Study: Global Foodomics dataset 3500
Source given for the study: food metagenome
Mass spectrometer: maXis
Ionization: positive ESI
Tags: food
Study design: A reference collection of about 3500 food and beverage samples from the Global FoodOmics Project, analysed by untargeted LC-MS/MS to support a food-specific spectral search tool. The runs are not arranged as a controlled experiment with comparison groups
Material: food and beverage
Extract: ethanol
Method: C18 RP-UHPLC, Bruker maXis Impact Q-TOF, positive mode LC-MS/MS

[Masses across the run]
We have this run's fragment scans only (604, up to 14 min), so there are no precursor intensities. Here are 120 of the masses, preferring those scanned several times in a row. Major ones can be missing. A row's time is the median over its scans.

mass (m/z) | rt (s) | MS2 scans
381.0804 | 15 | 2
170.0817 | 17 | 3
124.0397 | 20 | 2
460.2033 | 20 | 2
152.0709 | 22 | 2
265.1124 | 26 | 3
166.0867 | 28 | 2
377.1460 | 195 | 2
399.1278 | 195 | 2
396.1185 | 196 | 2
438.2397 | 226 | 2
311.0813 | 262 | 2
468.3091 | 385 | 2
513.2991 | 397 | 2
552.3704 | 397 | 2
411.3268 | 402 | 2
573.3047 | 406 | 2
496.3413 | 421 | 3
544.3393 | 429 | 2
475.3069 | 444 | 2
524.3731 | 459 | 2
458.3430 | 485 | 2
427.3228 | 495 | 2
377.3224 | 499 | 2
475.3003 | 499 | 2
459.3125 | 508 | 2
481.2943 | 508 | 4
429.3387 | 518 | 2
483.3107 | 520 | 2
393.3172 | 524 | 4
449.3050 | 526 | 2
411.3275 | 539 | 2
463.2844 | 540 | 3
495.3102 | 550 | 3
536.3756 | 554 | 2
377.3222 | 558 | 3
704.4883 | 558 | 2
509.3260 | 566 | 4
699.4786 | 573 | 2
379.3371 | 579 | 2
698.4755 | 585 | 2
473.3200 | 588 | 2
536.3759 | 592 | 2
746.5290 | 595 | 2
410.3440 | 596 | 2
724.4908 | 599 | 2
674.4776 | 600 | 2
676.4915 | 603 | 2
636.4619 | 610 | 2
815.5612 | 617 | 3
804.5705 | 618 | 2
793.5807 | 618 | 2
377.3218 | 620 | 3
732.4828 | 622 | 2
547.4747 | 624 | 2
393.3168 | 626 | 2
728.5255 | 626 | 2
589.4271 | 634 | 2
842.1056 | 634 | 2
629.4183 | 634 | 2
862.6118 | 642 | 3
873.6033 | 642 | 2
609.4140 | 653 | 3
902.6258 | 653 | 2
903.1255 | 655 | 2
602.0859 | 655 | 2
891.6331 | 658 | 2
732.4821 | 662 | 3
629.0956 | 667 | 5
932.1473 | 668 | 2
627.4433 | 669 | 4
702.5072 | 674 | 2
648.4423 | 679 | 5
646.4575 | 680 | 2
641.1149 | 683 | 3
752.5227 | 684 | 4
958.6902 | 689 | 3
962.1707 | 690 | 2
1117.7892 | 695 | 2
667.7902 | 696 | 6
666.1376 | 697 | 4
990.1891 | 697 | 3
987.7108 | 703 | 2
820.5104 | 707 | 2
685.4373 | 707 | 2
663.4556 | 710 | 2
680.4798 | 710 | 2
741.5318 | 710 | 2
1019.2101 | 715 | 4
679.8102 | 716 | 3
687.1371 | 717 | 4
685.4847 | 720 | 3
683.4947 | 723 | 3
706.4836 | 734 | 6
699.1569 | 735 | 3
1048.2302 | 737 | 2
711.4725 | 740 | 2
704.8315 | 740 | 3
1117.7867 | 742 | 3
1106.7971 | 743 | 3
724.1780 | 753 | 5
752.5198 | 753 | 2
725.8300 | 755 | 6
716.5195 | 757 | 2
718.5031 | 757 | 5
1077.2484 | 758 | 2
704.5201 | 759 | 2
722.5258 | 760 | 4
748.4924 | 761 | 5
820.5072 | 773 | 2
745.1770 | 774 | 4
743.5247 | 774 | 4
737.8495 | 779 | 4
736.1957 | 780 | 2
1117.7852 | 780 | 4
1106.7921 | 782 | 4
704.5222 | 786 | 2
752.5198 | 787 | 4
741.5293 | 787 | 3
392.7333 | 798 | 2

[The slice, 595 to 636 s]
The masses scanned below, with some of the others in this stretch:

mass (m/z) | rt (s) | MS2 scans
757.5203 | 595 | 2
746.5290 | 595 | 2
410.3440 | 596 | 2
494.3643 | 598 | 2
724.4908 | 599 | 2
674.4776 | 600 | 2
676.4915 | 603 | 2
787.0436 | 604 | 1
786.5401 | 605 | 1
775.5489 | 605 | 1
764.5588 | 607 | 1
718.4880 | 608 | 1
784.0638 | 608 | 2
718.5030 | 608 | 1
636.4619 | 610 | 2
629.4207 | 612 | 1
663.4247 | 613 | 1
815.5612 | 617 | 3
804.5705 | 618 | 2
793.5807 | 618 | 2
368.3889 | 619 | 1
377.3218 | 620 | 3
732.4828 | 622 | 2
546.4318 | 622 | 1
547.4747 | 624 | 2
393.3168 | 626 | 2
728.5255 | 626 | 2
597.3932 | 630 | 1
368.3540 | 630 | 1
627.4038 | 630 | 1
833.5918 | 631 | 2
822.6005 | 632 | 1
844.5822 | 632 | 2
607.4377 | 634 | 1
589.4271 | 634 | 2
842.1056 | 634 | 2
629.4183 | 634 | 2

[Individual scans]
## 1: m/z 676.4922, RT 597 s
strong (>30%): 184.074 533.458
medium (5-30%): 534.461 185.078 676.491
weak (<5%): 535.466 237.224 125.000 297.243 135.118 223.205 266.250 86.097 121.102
Level 3: PC 28:1 | C36H70NO8P | [M+H]+.
Peaks: 676.491 C36H71NO8P+ (precursor); 533.458 C34H61O4+; 184.074 C5H15NO4P+

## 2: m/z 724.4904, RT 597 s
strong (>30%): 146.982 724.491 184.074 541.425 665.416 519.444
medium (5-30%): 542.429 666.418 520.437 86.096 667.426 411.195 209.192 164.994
C38H72NNaO8P+; most likely C38H72NO8P as [M+Na]+. No structure assigned. Estimated probability 0.96.
Peaks: 724.491 C38H72NNaO8P+ (precursor); 665.416 C35H63NaO8P+ (loss of C3H9N); 519.444 C33H59O4+; 209.192 C14H25O+; 164.994 C2H7NaO5P+; 146.982 C2H5NaO4P+

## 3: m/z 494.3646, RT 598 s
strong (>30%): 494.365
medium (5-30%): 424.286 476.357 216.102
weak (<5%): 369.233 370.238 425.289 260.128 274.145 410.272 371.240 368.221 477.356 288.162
Ion formula probably C32H48NO3+. Estimated probability 0.63.
Peaks: 494.365 C32H48NO3+ (precursor); 424.286 C27H38NO3+ (loss of C5H10); 410.272 C26H36NO3+ (loss of C6H12); 370.238 C23H32NO3+; 369.233 C23H31NO3+•; 274.145 C16H20NO3+; 260.128 C15H18NO3+; 216.102 C13H14NO2+

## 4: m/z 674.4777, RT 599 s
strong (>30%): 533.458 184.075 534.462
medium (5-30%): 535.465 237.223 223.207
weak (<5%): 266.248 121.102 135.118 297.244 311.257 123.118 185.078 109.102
Ion formula C36H69NO8P+; adduct and structure open. Estimated probability 0.99. Class: Glycerophospholipids.
Peaks: 533.458 C34H61O4+; 266.248 C17H32NO+; 237.223 C16H29O+; 223.207 C15H27O+; 184.075 C5H15NO4P+; 135.118 C10H15+; 121.102 C9H13+

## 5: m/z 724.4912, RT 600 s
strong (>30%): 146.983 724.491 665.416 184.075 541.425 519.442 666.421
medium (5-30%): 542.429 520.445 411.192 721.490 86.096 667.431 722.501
C38H72NNaO8P+; most likely C38H72NO8P as [M+Na]+. No structure assigned. Estimated probability 0.96. Class: Glycerophospholipids.
Peaks: 724.491 C38H72NNaO8P+ (precursor); 667.431 C35H65NaO8P+ (loss of C3H7N); 665.416 C35H63NaO8P+ (loss of C3H9N); 411.192 C19H33NaO6P+; 184.075 C5H15NO4P+; 146.983 C2H5NaO4P+; 86.096 C5H12N+

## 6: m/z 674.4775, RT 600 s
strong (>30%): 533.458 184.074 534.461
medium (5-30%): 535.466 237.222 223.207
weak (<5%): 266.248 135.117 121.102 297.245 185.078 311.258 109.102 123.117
Ion formula C36H69NO8P+; adduct and structure open. Estimated probability 1.00. Class: Glycerophospholipids.
Peaks: 533.458 C34H61O4+; 266.248 C17H32NO+; 237.222 C16H29O+; 223.207 C15H27O+; 184.074 C5H15NO4P+

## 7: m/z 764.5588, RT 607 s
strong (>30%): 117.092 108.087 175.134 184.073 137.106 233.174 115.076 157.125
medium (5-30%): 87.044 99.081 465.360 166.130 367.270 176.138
Lipid: PC O-36:6 (C44H78NO7P, [M+H]+).
Peaks: 233.174 C12H25O4+; 184.073 C5H15NO4P+; 175.134 C9H19O3+; 117.092 C6H13O2+; 115.076 C6H11O2+; 99.081 C6H11O+; 87.044 C4H7O2+

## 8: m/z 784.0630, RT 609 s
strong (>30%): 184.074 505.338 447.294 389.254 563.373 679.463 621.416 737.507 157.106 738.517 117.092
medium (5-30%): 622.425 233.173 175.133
By mass alone: 117.092 C6H13O2+.

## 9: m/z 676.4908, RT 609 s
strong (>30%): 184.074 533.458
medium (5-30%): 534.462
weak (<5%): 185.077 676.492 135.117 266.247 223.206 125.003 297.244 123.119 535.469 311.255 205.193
Level 3: PC 28:1 | C36H70NO8P | [M+H]+.
Peaks: 676.492 C36H71NO8P+ (precursor); 533.458 C34H61O4+; 184.074 C5H15NO4P+

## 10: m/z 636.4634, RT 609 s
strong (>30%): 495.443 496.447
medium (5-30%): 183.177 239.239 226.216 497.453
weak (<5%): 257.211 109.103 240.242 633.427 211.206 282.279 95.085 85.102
Level 3: PE 28:0 | C33H66NO8P | [M+H]+.
Peaks: 495.443 C31H59O4+; 257.211 C15H29O3+; 226.216 C14H28NO+

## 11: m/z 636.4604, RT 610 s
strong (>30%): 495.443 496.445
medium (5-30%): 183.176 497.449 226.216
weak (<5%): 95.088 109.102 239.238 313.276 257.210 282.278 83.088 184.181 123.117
phosphatidylethanolamine; PE 28:0; C33H66NO8P; [M+H]+. Sum composition; the individual chains are not resolved.
Peaks: 495.443 C31H59O4+; 226.216 C14H28NO+; 183.176 C12H23O+; 109.102 C8H13+

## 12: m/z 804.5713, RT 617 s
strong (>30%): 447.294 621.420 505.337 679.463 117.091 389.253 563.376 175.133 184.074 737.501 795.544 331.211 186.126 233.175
Unassigned.

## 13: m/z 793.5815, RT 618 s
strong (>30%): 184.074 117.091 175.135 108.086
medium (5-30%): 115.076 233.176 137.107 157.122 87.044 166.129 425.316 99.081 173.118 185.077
By mass alone: 137.107 C8H13N2+, 115.076 C6H11O2+, 99.081 C6H11O+, 87.044 C4H7O2+.

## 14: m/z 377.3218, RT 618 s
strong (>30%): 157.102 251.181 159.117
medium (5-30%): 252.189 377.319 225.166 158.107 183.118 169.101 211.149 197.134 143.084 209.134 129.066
Ion formula probably C28H41+. Estimated probability 0.75.
Peaks: 377.319 C28H41+ (precursor); 252.189 C19H24+•; 251.181 C19H23+; 211.149 C16H19+; 209.134 C16H17+; 197.134 C15H17+; 183.118 C14H15+; 169.101 C13H13+; 159.117 C12H15+; 157.102 C12H13+

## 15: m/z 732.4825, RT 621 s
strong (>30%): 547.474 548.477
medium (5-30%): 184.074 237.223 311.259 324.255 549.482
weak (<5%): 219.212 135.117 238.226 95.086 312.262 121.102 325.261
Fragments are those of a phosphatidylserine. Mass fits PS 32:2, C38H70NO10P, as [M+H]+.
Peaks: 547.474 C35H63O4+; 324.255 C19H34NO3+; 311.259 C19H35O3+; 237.223 C16H29O+

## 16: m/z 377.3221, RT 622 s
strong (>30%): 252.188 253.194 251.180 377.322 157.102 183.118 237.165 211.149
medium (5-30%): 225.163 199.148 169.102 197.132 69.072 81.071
Ion formula probably C28H41+. Estimated probability 0.73.
Candidates, with the chance of each: 0.08 CC(C)C(C)C=CC(C)C1CC=C2C3=C(CCC21C)C1(C)CCC(O)CC1=CC3 as [M+H-H2O]+; 0.07 CC(C)C(C)C=CC(C)C1CCC2C3=CC=C4C=CCCC4(C)C3=CCC21C as [M+H]+; 0.85 something else
Peaks: 377.322 C28H41+ (precursor); 252.188 C19H24+•; 251.180 C19H23+; 237.165 C18H21+; 211.149 C16H19+; 199.148 C15H19+; 197.132 C15H17+; 183.118 C14H15+; 169.102 C13H13+; 157.102 C12H13+; 81.071 C6H9+

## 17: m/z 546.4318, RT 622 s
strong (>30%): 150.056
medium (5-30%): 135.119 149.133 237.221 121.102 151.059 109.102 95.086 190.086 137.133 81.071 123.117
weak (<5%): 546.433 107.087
Tentatively CC(C)=CCCC(C)=CCCC(C)=CCCC(C)=CCCC(C)=CCCC(C)=CCc1cc(C(=O)O)ccc1N (C37H55NO2, [M+H]+). Estimated probability 0.67. Class: Prenol lipids.
Candidates for C37H55NO2 [M+H]+, with the chance of each: 0.67 CC(C)=CCCC(C)=CCCC(C)=CCCC(C)=CCCC(C)=CCCC(C)=CCc1cc(C(=O)O)ccc1N; 0.03 CC(C)=CCCC(C)=CCCC(C)=CCN(CC=C(C)CCC=C(C)CCC=C(C)C)c1cccc(C(=O)O)c1; 0.30 something else
Peaks: 546.433 C37H56NO2+ (precursor); 237.221 C16H29O+; 150.056 C8H8NO2+; 149.133 C11H17+; 137.133 C10H17+; 123.117 C9H15+; 121.102 C9H13+; 109.102 C8H13+; 107.087 C8H11+; 95.086 C7H11+; 81.071 C6H9+

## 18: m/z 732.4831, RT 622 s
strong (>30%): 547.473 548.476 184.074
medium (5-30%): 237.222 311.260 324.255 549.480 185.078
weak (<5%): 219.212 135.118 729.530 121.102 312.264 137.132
Fragments are those of a phosphatidylserine. Mass fits PS 32:2, C38H70NO10P, as [M+H]+.
Peaks: 547.473 C35H63O4+; 324.255 C19H34NO3+; 311.260 C19H35O3+; 237.222 C16H29O+

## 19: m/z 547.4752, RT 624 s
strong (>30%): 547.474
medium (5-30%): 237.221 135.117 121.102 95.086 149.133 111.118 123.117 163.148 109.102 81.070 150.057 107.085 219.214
C35H63O4+; most likely C35H64O5 as [M+H-H2O]+. No structure assigned. Estimated probability 0.88. Class: Glycerolipids.
Peaks: 547.474 C35H63O4+ (precursor); 237.221 C16H29O+; 163.148 C12H19+; 149.133 C11H17+; 135.117 C10H15+; 123.117 C9H15+; 121.102 C9H13+; 111.118 C8H15+; 109.102 C8H13+; 95.086 C7H11+; 81.070 C6H9+

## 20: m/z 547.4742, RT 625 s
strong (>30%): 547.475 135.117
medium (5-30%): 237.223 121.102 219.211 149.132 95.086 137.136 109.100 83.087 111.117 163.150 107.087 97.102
Ion formula probably C35H63O4+. Estimated probability 0.84.
Peaks: 547.475 C35H63O4+ (precursor); 237.223 C16H29O+; 219.211 C16H27+; 135.117 C10H15+; 121.102 C9H13+; 111.117 C8H15+; 97.102 C7H13+; 95.086 C7H11+

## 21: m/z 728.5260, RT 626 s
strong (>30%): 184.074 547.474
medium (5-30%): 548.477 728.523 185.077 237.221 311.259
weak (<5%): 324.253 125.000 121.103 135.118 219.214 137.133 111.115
PC 32:3, C40H74NO8P, [M+H]+; phosphatidylcholine by its class-specific fragments.
Peaks: 728.523 C40H75NO8P+ (precursor); 547.474 C35H63O4+; 324.253 C19H34NO3+; 311.259 C19H35O3+; 237.221 C16H29O+; 184.074 C5H15NO4P+

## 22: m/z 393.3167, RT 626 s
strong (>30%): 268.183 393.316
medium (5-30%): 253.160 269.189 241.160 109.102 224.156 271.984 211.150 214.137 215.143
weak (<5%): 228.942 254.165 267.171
Ion formula probably C28H41O+. Possibly formed in the source. Estimated probability 0.63.
Peaks: 393.316 C28H41O+ (precursor); 268.183 C19H24O+•; 253.160 C18H21O+; 241.160 C17H21O+; 215.143 C15H19O+; 109.102 C8H13+

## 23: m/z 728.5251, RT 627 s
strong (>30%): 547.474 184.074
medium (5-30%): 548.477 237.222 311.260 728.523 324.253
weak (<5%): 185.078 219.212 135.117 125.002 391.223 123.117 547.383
phosphatidylcholine; PC 32:3; C40H74NO8P; [M+H]+.
Peaks: 728.523 C40H75NO8P+ (precursor); 547.474 C35H63O4+; 324.253 C19H34NO3+; 311.260 C19H35O3+; 237.222 C16H29O+; 184.074 C5H15NO4P+

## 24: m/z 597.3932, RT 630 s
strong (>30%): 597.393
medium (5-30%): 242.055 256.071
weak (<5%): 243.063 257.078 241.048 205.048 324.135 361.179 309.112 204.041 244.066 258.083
Tentative formulas, best first: C33H58O7P+ 0.46.

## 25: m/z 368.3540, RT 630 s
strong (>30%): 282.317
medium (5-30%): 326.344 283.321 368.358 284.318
Ion formula C23H46NO2+; adduct and structure open. Estimated probability 0.99.
Peaks: 326.344 C21H44NO+ (loss of C2H2O); 282.317 C19H40N+ (loss of C4H6O2)

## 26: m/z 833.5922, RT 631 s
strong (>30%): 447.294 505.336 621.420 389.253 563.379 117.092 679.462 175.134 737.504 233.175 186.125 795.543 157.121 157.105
A weak lead: PC 40:7, C48H82NO8P, [M+H]+. What was isolated is the M+1 isotope of that ion. Estimated probability 0.62.

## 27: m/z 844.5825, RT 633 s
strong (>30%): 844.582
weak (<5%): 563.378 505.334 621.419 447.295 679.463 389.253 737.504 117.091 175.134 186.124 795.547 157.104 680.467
Ion formula probably C47H84NNaO8P+. This ion alone may not settle the call. Estimated probability 0.72.
Peaks: 844.582 C47H84NNaO8P+ (precursor); 737.504 C41H72NO8P+•; 679.463 C38H66NO7P+•; 621.419 C35H60NO6P+•; 505.334 C29H48NO4P+•; 175.134 C9H19O3+; 117.091 C6H13O2+

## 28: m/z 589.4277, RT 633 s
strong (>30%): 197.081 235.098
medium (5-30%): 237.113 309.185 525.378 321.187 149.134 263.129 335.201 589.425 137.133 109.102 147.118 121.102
Ion formula probably C39H57O4+. Estimated probability 0.69.
Peaks: 589.425 C39H57O4+ (precursor); 335.201 C23H27O2+; 321.187 C22H25O2+; 309.185 C21H25O2+; 263.129 C15H19O4+; 237.113 C13H17O4+; 235.098 C13H15O4+; 197.081 C10H13O4+; 149.134 C11H17+; 147.118 C11H15+; 137.133 C10H17+; 121.102 C9H13+; 109.102 C8H13+

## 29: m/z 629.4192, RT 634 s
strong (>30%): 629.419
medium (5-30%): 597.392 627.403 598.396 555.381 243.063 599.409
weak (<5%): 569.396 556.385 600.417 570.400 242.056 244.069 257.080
Losses from the precursor: CH2O to 599.409, CH4O to 597.392, C2H4O2 to 569.396.

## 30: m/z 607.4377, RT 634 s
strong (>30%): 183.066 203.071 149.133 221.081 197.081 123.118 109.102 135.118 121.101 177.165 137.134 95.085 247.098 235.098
Tentative formulas, best first: C39H59O5+ 0.55. If right, neutral C39H58O5, [M+H]+. If C39H59O5+: assigned ions: 247.098 C14H15O4+, 235.098 C13H15O4+, 221.081 C12H13O4+, 203.071 C12H11O3+, 197.081 C10H13O4+, 183.066 C9H11O4+, 177.165 C13H21+, 149.133 C11H17+, 137.134 C10H17+, 123.118 C9H15+, 121.101 C9H13+, 109.102 C8H13+, 95.085 C7H11+.

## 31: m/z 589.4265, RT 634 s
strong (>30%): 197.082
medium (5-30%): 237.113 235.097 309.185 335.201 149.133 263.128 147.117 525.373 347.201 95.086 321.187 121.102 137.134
Ion formula probably C39H57O4+. Estimated probability 0.69.
Peaks: 525.373 C37H49O2+; 347.201 C24H27O2+; 335.201 C23H27O2+; 321.187 C22H25O2+; 309.185 C21H25O2+; 263.128 C15H19O4+; 237.113 C13H17O4+; 235.097 C13H15O4+; 197.082 C10H13O4+; 149.133 C11H17+; 147.117 C11H15+; 121.102 C9H13+; 95.086 C7H11+

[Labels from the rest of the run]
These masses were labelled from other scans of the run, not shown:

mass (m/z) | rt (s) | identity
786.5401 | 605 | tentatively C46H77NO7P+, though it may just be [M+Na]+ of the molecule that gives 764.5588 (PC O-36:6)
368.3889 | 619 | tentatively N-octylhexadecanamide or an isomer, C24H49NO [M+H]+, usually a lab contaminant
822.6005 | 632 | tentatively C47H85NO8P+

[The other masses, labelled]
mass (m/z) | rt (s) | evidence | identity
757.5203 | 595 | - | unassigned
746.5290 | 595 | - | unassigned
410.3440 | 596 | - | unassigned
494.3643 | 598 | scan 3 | tentatively C32H48NO3+
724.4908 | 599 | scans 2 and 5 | probably C38H72NO8P [M+Na]+
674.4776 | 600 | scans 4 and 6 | C36H69NO8P+
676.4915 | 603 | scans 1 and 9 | PC 28:1, C36H70NO8P [M+H]+
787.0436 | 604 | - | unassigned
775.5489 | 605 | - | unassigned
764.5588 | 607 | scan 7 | PC O-36:6, C44H78NO7P [M+H]+
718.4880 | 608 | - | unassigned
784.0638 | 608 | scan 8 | unassigned
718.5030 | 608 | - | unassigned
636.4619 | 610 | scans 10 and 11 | PE 28:0, C33H66NO8P [M+H]+
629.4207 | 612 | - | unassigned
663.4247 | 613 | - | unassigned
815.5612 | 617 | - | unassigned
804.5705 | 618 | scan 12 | unassigned
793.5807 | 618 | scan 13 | unassigned
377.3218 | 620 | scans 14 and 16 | tentatively C28H41+
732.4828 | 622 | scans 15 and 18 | PS 32:2, C38H70NO10P [M+H]+
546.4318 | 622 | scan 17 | tentatively CC(C)=CCCC(C)=CCCC(C)=CCCC(C)=CCCC(C)=CCCC(C)=CCc1cc(C(=O)O)ccc1N, C37H55NO2 [M+H]+
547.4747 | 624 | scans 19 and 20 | probably C35H64O5 [M+H-H2O]+
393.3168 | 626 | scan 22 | tentatively C28H41O+
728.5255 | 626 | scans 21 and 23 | PC 32:3, C40H74NO8P [M+H]+
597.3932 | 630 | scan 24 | unassigned
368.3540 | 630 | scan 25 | C23H46NO2+
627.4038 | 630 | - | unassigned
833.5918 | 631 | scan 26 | perhaps an isotope peak of C48H83NO8P+
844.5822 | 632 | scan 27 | tentatively C47H84NNaO8P+
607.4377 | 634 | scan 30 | unassigned
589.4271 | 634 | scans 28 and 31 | tentatively C39H57O4+
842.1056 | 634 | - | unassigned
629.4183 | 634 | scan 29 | unassigned